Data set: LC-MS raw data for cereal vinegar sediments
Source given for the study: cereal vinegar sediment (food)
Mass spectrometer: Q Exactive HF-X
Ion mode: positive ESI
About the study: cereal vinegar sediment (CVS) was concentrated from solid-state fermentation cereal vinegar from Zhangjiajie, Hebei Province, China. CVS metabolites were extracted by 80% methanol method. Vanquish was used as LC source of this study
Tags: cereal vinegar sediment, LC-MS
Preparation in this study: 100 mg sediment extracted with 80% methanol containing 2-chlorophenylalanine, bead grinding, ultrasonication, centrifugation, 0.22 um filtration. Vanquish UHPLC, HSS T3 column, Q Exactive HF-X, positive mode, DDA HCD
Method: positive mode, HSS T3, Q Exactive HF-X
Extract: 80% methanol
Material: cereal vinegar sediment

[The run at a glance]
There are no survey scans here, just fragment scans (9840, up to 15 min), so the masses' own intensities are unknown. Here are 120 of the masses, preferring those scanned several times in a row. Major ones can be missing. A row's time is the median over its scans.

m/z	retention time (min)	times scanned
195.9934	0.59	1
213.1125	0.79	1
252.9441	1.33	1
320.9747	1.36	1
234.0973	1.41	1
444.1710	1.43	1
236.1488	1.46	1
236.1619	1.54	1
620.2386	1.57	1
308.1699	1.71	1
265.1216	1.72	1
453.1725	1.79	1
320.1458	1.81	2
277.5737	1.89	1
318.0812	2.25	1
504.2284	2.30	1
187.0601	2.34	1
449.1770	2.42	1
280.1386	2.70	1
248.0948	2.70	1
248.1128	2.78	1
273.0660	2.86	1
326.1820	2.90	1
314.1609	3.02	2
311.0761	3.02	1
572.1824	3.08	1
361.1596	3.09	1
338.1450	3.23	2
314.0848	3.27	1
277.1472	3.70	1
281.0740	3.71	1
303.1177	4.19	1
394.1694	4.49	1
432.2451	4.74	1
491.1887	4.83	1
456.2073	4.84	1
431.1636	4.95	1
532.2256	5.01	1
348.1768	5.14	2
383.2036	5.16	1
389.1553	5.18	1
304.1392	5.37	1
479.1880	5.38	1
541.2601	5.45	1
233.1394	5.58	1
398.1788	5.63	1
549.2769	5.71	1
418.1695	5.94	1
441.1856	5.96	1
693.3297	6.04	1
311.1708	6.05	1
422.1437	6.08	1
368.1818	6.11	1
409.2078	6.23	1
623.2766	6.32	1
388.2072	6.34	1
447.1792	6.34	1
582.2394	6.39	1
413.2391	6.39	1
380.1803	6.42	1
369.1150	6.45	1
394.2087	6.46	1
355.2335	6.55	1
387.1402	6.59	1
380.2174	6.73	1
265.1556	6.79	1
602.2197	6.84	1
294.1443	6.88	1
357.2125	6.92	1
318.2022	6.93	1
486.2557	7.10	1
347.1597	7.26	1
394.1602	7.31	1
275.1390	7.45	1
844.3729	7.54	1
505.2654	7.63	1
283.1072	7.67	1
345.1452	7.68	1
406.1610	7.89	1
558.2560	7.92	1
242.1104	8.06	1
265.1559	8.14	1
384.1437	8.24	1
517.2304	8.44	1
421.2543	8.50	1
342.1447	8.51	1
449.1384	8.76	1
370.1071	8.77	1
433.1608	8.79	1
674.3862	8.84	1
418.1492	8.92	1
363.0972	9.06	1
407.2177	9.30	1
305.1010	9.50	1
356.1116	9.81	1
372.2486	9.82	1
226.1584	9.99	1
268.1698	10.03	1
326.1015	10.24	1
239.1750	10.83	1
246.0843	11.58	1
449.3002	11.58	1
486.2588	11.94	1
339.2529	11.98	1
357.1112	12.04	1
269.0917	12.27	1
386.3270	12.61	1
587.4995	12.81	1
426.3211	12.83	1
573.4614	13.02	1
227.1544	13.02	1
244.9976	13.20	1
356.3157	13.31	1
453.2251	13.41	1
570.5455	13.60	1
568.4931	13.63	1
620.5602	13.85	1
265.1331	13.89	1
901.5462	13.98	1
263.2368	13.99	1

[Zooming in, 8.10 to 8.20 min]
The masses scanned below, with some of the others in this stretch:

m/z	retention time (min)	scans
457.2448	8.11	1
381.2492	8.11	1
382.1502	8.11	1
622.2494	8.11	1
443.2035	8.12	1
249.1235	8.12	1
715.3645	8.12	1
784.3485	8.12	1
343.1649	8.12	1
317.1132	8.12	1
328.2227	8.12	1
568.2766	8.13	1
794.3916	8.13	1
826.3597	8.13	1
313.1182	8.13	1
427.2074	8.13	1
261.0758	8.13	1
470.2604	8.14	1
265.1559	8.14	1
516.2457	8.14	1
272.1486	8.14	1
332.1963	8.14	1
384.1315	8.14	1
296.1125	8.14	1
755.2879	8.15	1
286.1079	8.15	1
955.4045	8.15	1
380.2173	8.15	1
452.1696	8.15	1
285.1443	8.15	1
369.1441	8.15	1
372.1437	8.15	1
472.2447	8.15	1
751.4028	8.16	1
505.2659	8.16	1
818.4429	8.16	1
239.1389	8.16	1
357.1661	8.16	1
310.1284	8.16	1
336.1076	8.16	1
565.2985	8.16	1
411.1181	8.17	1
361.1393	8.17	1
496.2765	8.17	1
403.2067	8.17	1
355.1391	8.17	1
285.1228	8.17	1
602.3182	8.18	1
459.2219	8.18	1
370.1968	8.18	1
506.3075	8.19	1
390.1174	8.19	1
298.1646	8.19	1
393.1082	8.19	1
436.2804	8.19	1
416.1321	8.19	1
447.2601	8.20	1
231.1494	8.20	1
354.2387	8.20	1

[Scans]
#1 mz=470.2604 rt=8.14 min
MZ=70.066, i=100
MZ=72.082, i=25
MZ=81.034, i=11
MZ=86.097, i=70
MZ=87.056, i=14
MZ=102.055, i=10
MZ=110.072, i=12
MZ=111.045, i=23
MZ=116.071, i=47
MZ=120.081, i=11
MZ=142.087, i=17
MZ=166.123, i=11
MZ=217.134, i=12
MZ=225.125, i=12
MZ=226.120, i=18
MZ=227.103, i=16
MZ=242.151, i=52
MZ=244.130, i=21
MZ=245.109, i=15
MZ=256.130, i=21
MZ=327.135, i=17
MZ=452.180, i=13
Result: Low-mass fragments fit 116.071 C5H10NO2+, 111.045 C6H7O2+, 86.097 C5H12N+, 72.082 C4H10N+, 70.066 C4H8N+. Ranked ion formulas (unconfirmed): C21H36N5O7+ 0.12. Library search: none.

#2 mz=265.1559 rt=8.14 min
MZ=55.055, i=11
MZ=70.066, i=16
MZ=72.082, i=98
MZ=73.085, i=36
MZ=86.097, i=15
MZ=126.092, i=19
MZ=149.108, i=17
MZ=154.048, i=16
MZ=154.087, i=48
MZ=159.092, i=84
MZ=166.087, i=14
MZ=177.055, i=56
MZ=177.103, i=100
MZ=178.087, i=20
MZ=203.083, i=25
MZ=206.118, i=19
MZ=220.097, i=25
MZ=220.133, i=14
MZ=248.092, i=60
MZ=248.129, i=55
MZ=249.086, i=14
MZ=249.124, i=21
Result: Low-mass fragments fit 159.092 C10H11N2+, 154.087 C8H12NO2+, 149.108 C9H13N2+, 126.092 C7H12NO+, 72.082 C4H10N+. No confident formula. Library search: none.

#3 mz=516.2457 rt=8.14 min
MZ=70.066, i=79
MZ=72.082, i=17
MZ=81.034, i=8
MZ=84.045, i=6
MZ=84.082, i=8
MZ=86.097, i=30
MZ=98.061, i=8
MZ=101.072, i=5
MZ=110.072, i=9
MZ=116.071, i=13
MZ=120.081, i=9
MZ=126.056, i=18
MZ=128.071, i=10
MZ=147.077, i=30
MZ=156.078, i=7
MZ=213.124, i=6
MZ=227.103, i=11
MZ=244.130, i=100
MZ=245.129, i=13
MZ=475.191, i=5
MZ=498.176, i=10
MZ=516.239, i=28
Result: Low-mass fragments fit 147.077 C5H11N2O3+, 126.056 C6H8NO2+, 86.097 C5H12N+, 72.082 C4H10N+, 70.066 C4H8N+. No confident formula. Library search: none.

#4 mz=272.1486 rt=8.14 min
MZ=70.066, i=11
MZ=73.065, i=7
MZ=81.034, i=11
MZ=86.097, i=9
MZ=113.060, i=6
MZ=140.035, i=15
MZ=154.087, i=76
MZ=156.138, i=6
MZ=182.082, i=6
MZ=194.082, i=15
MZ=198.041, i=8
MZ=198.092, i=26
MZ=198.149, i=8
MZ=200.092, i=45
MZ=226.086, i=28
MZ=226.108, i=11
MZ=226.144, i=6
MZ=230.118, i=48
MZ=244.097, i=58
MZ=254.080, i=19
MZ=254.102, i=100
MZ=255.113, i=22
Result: Mass differences fit C2H6O to 226.108. Low-mass fragments fit 154.087 C8H12NO2+, 140.035 C6H6NO3+, 86.097 C5H12N+, 81.034 C5H5O+, 70.066 C4H8N+. No confident formula. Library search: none.

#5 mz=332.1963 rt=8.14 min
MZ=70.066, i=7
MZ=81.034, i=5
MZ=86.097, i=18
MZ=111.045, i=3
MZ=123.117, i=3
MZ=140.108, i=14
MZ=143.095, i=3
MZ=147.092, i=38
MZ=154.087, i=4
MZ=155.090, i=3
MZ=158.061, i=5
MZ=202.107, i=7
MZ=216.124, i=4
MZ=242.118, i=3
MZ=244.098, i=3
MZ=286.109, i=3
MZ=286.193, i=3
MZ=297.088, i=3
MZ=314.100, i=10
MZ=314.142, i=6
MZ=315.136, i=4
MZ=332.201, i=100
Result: Ranked ion formulas (unconfirmed): C18H26N3O3+ 0.60. Top candidate: [M+H]+ of C18H25N3O3. Under C18H26N3O3+: assigned ions: 147.092 C9H11N2+, 140.108 C8H14NO+, 86.097 C5H12N+. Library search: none.

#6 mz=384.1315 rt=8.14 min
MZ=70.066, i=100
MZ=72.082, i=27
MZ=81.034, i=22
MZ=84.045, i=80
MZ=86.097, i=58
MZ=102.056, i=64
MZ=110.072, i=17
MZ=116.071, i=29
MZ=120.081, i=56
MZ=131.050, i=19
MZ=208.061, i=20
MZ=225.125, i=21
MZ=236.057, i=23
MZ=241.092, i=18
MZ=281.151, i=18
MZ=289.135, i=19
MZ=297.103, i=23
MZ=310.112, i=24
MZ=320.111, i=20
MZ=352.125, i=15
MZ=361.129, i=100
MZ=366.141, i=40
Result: Low-mass fragments fit 120.081 C8H10N+, 102.056 C4H8NO2+, 86.097 C5H12N+, 84.045 C4H6NO+, 70.066 C4H8N+. No confident formula. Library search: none.

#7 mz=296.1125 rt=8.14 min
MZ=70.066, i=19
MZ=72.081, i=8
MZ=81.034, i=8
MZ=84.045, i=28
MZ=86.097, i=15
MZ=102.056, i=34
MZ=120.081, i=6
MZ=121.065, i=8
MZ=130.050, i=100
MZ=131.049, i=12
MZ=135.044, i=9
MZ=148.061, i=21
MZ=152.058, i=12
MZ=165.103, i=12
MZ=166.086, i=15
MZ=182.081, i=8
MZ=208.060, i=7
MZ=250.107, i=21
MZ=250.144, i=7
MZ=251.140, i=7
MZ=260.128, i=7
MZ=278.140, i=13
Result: Fragment formulas: 166.086 C9H12NO2+, 148.061 C5H10NO4+, 130.050 C5H8NO3+, 102.056 C4H8NO2+, 84.045 C4H6NO+, 70.066 C4H8N+. C14H18NO6+; most likely C14H17NO6 as [M+H]+. No structure assigned.

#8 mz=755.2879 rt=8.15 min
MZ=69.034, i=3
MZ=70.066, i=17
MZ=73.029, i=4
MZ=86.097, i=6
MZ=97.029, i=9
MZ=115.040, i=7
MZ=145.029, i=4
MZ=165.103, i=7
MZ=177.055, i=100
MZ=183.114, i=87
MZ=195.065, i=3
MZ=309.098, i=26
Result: Low-mass fragments fit 165.103 C9H13N2O+, 115.040 C5H7O3+, 97.029 C5H5O2+, 86.097 C5H12N+, 70.066 C4H8N+. No confident formula. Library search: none.

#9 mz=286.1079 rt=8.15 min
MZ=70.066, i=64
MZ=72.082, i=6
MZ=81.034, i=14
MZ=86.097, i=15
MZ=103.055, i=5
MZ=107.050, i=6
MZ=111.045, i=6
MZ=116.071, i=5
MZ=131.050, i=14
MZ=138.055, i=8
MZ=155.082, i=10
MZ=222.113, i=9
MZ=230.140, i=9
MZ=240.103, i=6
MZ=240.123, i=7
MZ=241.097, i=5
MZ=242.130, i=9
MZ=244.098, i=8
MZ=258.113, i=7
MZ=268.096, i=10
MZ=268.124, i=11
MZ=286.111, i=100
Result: Mass differences fit CO to 258.113, C2H2O to 244.098, CH2O2 to 240.103. Low-mass fragments fit 155.082 C7H11N2O2+, 138.055 C7H8NO2+, 107.050 C7H7O+, 86.097 C5H12N+, 81.034 C5H5O+. No confident formula. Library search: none.

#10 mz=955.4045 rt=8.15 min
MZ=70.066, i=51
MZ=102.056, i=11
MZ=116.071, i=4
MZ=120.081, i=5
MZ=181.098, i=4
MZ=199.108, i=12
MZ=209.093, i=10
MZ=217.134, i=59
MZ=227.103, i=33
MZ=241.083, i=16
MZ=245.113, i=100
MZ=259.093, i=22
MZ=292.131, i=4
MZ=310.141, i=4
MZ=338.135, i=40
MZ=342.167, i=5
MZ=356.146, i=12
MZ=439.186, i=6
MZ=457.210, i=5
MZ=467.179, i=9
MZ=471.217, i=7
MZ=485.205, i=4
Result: Low-mass fragments fit 102.056 C4H8NO2+, 70.066 C4H8N+. No confident formula. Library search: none.

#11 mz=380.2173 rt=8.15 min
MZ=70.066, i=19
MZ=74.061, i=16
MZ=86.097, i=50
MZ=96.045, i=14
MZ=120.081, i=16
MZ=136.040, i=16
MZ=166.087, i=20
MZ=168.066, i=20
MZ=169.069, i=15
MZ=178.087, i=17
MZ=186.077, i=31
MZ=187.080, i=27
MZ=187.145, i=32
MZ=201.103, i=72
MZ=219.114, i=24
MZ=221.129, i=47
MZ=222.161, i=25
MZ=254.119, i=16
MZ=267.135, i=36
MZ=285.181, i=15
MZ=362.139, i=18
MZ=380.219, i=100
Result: Ion formula probably C19H30N3O5+. This scan alone may not settle the call.

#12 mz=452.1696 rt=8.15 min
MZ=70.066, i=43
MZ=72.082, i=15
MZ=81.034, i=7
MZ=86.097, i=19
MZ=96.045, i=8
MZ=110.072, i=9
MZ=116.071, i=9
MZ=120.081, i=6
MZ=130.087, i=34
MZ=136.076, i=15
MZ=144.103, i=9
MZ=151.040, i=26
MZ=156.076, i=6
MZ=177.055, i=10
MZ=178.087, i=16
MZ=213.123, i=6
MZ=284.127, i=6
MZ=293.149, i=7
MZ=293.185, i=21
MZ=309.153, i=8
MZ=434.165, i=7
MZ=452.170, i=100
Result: Low-mass fragments fit 144.103 C7H14NO2+, 136.076 C8H10NO+, 130.087 C6H12NO2+, 86.097 C5H12N+, 72.082 C4H10N+. No confident formula. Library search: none.

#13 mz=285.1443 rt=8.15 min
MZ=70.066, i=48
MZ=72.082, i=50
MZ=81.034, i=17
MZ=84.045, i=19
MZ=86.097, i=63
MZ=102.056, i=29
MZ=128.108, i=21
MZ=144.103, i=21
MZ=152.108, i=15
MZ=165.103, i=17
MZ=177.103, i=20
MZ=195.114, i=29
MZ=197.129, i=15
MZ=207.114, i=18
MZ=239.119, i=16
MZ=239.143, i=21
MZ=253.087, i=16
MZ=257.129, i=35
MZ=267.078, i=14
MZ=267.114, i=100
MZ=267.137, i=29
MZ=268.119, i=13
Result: Assigned ions: 86.097 C5H12N+, 72.082 C4H10N+. Ion formula probably C13H21N2O5+.

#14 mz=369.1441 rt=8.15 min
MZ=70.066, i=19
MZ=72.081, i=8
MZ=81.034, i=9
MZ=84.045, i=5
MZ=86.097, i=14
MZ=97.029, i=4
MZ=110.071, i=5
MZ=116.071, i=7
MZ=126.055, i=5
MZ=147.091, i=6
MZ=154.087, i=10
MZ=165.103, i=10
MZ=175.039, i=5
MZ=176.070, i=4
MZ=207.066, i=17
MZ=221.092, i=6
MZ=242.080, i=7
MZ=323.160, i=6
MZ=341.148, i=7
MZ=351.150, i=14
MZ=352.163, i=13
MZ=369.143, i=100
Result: Low-mass fragments fit 165.103 C9H13N2O+, 154.087 C8H12NO2+, 86.097 C5H12N+, 81.034 C5H5O+, 72.081 C4H10N+. No confident formula. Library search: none.

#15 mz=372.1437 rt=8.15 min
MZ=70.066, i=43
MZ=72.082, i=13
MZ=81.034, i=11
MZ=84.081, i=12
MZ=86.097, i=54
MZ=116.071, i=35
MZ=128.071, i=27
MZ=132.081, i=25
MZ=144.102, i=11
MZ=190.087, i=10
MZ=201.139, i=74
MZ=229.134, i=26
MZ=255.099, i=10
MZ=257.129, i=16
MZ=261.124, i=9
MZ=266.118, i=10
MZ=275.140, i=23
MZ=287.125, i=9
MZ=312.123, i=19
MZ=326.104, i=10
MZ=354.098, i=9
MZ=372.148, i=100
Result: Mass differences fit C2H6O to 326.104, C2H4O2 to 312.123. Low-mass fragments fit 132.081 C9H10N+, 128.071 C6H10NO2+, 116.071 C5H10NO2+, 86.097 C5H12N+, 70.066 C4H8N+. No confident formula. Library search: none.

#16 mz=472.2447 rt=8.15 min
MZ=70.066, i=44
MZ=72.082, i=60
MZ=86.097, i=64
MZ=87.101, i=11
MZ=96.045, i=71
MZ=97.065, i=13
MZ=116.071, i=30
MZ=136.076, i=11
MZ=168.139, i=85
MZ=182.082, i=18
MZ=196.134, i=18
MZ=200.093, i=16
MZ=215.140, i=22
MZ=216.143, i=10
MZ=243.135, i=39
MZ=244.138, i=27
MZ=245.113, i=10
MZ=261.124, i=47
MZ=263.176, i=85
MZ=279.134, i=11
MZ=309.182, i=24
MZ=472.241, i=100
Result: Low-mass fragments fit 168.139 C10H18NO+, 116.071 C5H10NO2+, 96.045 C5H6NO+, 86.097 C5H12N+, 72.082 C4H10N+. Ranked ion formulas (unconfirmed): C25H34N3O6+ 0.09. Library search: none.

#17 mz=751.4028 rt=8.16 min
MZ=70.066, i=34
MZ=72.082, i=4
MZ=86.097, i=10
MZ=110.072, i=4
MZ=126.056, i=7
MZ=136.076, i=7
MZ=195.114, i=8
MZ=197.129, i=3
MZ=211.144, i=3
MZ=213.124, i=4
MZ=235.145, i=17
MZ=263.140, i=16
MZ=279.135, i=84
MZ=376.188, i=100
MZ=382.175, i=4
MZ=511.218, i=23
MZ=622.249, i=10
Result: C39H55N6O9+; most likely C39H54N6O9 as [M+H]+. No structure assigned.
Chance of each structure for C39H54N6O9 [M+H]+: CCC(C)C(NC(=O)C(NC(=O)C(N)Cc1ccc(O)cc1)C(C)C)C(=O)N1CCCC1C(=O)N1CCCC1C(=O)NC(Cc1ccc(O)cc1)C(=O)O (in silico) 0.07; CC(C)CC(NC(=O)C(NC(=O)C(N)Cc1ccc(O)cc1)C(C)C)C(=O)N1CCCC1C(=O)N1CCCC1C(=O)NC(Cc1ccc(O)cc1)C(=O)O (in silico) 0.06; other 0.87

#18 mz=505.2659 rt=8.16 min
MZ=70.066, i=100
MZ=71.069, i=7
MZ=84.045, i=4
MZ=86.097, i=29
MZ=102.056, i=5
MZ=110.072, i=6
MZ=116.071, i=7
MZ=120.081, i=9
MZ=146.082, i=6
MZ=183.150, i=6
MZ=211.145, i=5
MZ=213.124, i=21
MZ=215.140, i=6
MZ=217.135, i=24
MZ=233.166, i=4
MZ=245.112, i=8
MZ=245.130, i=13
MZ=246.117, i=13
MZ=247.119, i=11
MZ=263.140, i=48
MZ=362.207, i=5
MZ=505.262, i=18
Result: Ion formula probably C25H37N4O7+. The call may need more than this one scan.

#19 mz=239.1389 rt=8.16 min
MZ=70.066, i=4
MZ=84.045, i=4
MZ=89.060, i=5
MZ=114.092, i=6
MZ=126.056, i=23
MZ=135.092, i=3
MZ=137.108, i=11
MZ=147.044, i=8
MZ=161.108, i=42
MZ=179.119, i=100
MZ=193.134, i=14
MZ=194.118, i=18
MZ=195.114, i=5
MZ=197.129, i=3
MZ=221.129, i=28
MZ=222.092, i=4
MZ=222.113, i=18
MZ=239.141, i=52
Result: Ion formula C12H19N2O3+; adduct and structure open.

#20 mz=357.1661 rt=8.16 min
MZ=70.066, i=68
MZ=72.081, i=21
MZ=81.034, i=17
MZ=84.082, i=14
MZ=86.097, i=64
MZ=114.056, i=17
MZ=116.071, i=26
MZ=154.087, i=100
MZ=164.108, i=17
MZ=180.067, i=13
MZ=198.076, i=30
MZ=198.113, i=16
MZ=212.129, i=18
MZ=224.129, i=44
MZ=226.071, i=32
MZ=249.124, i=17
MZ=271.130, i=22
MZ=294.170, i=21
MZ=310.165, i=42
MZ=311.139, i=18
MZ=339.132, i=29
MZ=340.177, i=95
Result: Mass differences fit C8H13NO5 to 154.087. Ion formula probably C16H25N2O7+. This scan alone may not settle the call.

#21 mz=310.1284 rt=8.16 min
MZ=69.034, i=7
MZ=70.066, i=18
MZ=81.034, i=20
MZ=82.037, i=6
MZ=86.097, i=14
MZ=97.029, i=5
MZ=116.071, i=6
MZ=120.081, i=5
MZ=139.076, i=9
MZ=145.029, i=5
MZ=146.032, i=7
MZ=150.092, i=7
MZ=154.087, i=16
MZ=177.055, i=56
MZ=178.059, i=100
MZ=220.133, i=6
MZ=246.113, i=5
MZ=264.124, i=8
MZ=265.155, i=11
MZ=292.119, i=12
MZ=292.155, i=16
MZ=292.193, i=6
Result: Mass differences fit H2O to 292.119. Peaks explained: 292.119 C15H18NO5+, 177.055 C10H9O3+, 154.087 C8H12NO2+, 86.097 C5H12N+, 81.034 C5H5O+, 70.066 C4H8N+. C15H20NO6+; most likely C15H19NO6 as [M+H]+. No structure assigned.

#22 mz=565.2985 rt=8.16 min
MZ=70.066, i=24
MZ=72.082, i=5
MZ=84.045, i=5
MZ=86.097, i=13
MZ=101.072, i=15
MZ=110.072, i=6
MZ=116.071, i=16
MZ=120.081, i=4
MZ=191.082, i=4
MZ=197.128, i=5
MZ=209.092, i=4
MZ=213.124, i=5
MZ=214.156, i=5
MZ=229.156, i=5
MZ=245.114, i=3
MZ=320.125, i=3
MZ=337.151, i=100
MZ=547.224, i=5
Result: Low-mass fragments fit 116.071 C5H10NO2+, 110.072 C5H8N3+, 101.072 C4H9N2O+, 86.097 C5H12N+, 72.082 C4H10N+. No confident formula. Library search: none.

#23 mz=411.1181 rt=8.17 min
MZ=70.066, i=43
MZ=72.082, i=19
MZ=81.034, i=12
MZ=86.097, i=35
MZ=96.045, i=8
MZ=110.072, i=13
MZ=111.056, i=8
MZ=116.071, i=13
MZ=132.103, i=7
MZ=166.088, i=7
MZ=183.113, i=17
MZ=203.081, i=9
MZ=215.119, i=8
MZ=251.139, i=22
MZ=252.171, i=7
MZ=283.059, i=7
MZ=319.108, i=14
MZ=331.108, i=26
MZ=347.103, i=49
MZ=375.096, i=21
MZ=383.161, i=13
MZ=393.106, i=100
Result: Mass differences fit CH2O2 + H2O to 347.103. Low-mass fragments fit 116.071 C5H10NO2+, 110.072 C5H8N3+, 86.097 C5H12N+, 81.034 C5H5O+, 70.066 C4H8N+. No confident formula. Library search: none.

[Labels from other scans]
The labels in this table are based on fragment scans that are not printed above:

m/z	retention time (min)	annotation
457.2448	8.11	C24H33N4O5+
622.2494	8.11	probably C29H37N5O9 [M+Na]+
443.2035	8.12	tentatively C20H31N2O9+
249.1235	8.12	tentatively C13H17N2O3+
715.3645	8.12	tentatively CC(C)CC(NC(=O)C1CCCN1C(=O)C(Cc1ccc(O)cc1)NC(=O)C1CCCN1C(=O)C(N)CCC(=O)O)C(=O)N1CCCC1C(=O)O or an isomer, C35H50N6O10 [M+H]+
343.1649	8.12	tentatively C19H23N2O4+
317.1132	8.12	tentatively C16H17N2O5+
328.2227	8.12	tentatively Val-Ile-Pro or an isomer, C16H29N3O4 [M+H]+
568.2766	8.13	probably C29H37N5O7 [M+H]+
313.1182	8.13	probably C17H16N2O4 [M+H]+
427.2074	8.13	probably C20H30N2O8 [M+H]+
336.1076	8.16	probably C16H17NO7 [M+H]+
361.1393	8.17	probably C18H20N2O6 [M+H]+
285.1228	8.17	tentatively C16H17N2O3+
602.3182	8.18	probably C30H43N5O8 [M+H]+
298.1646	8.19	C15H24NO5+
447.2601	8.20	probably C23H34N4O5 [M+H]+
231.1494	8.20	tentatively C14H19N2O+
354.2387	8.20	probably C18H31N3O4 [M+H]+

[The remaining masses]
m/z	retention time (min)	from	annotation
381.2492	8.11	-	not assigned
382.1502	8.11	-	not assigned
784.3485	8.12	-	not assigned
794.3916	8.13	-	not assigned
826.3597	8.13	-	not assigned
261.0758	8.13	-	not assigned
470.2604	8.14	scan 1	not assigned
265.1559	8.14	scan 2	not assigned
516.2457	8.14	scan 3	not assigned
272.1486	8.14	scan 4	not assigned
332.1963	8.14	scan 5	not assigned
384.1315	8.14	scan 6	not assigned
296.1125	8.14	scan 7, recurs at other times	probably C14H17NO6 [M+H]+ (perhaps background, or a peak's tail)
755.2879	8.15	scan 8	not assigned
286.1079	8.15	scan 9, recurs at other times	not assigned (perhaps background, or a peak's tail)
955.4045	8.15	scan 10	not assigned
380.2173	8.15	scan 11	tentatively C19H30N3O5+
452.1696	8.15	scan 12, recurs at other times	not assigned (perhaps background, or a peak's tail)
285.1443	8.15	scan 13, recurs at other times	tentatively C13H21N2O5+ (perhaps background, or a peak's tail)
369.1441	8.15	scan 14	not assigned
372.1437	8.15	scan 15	not assigned
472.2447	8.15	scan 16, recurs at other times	not assigned (perhaps background, or a peak's tail)
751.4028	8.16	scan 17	probably C39H54N6O9 [M+H]+
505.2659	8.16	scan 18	tentatively C25H37N4O7+
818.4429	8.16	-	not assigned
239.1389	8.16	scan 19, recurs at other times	C12H19N2O3+ (perhaps background, or a peak's tail)
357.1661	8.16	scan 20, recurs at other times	tentatively C16H25N2O7+ (perhaps background, or a peak's tail)
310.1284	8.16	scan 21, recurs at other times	probably C15H19NO6 [M+H]+ (perhaps background, or a peak's tail)
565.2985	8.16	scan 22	not assigned
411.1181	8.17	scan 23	not assigned
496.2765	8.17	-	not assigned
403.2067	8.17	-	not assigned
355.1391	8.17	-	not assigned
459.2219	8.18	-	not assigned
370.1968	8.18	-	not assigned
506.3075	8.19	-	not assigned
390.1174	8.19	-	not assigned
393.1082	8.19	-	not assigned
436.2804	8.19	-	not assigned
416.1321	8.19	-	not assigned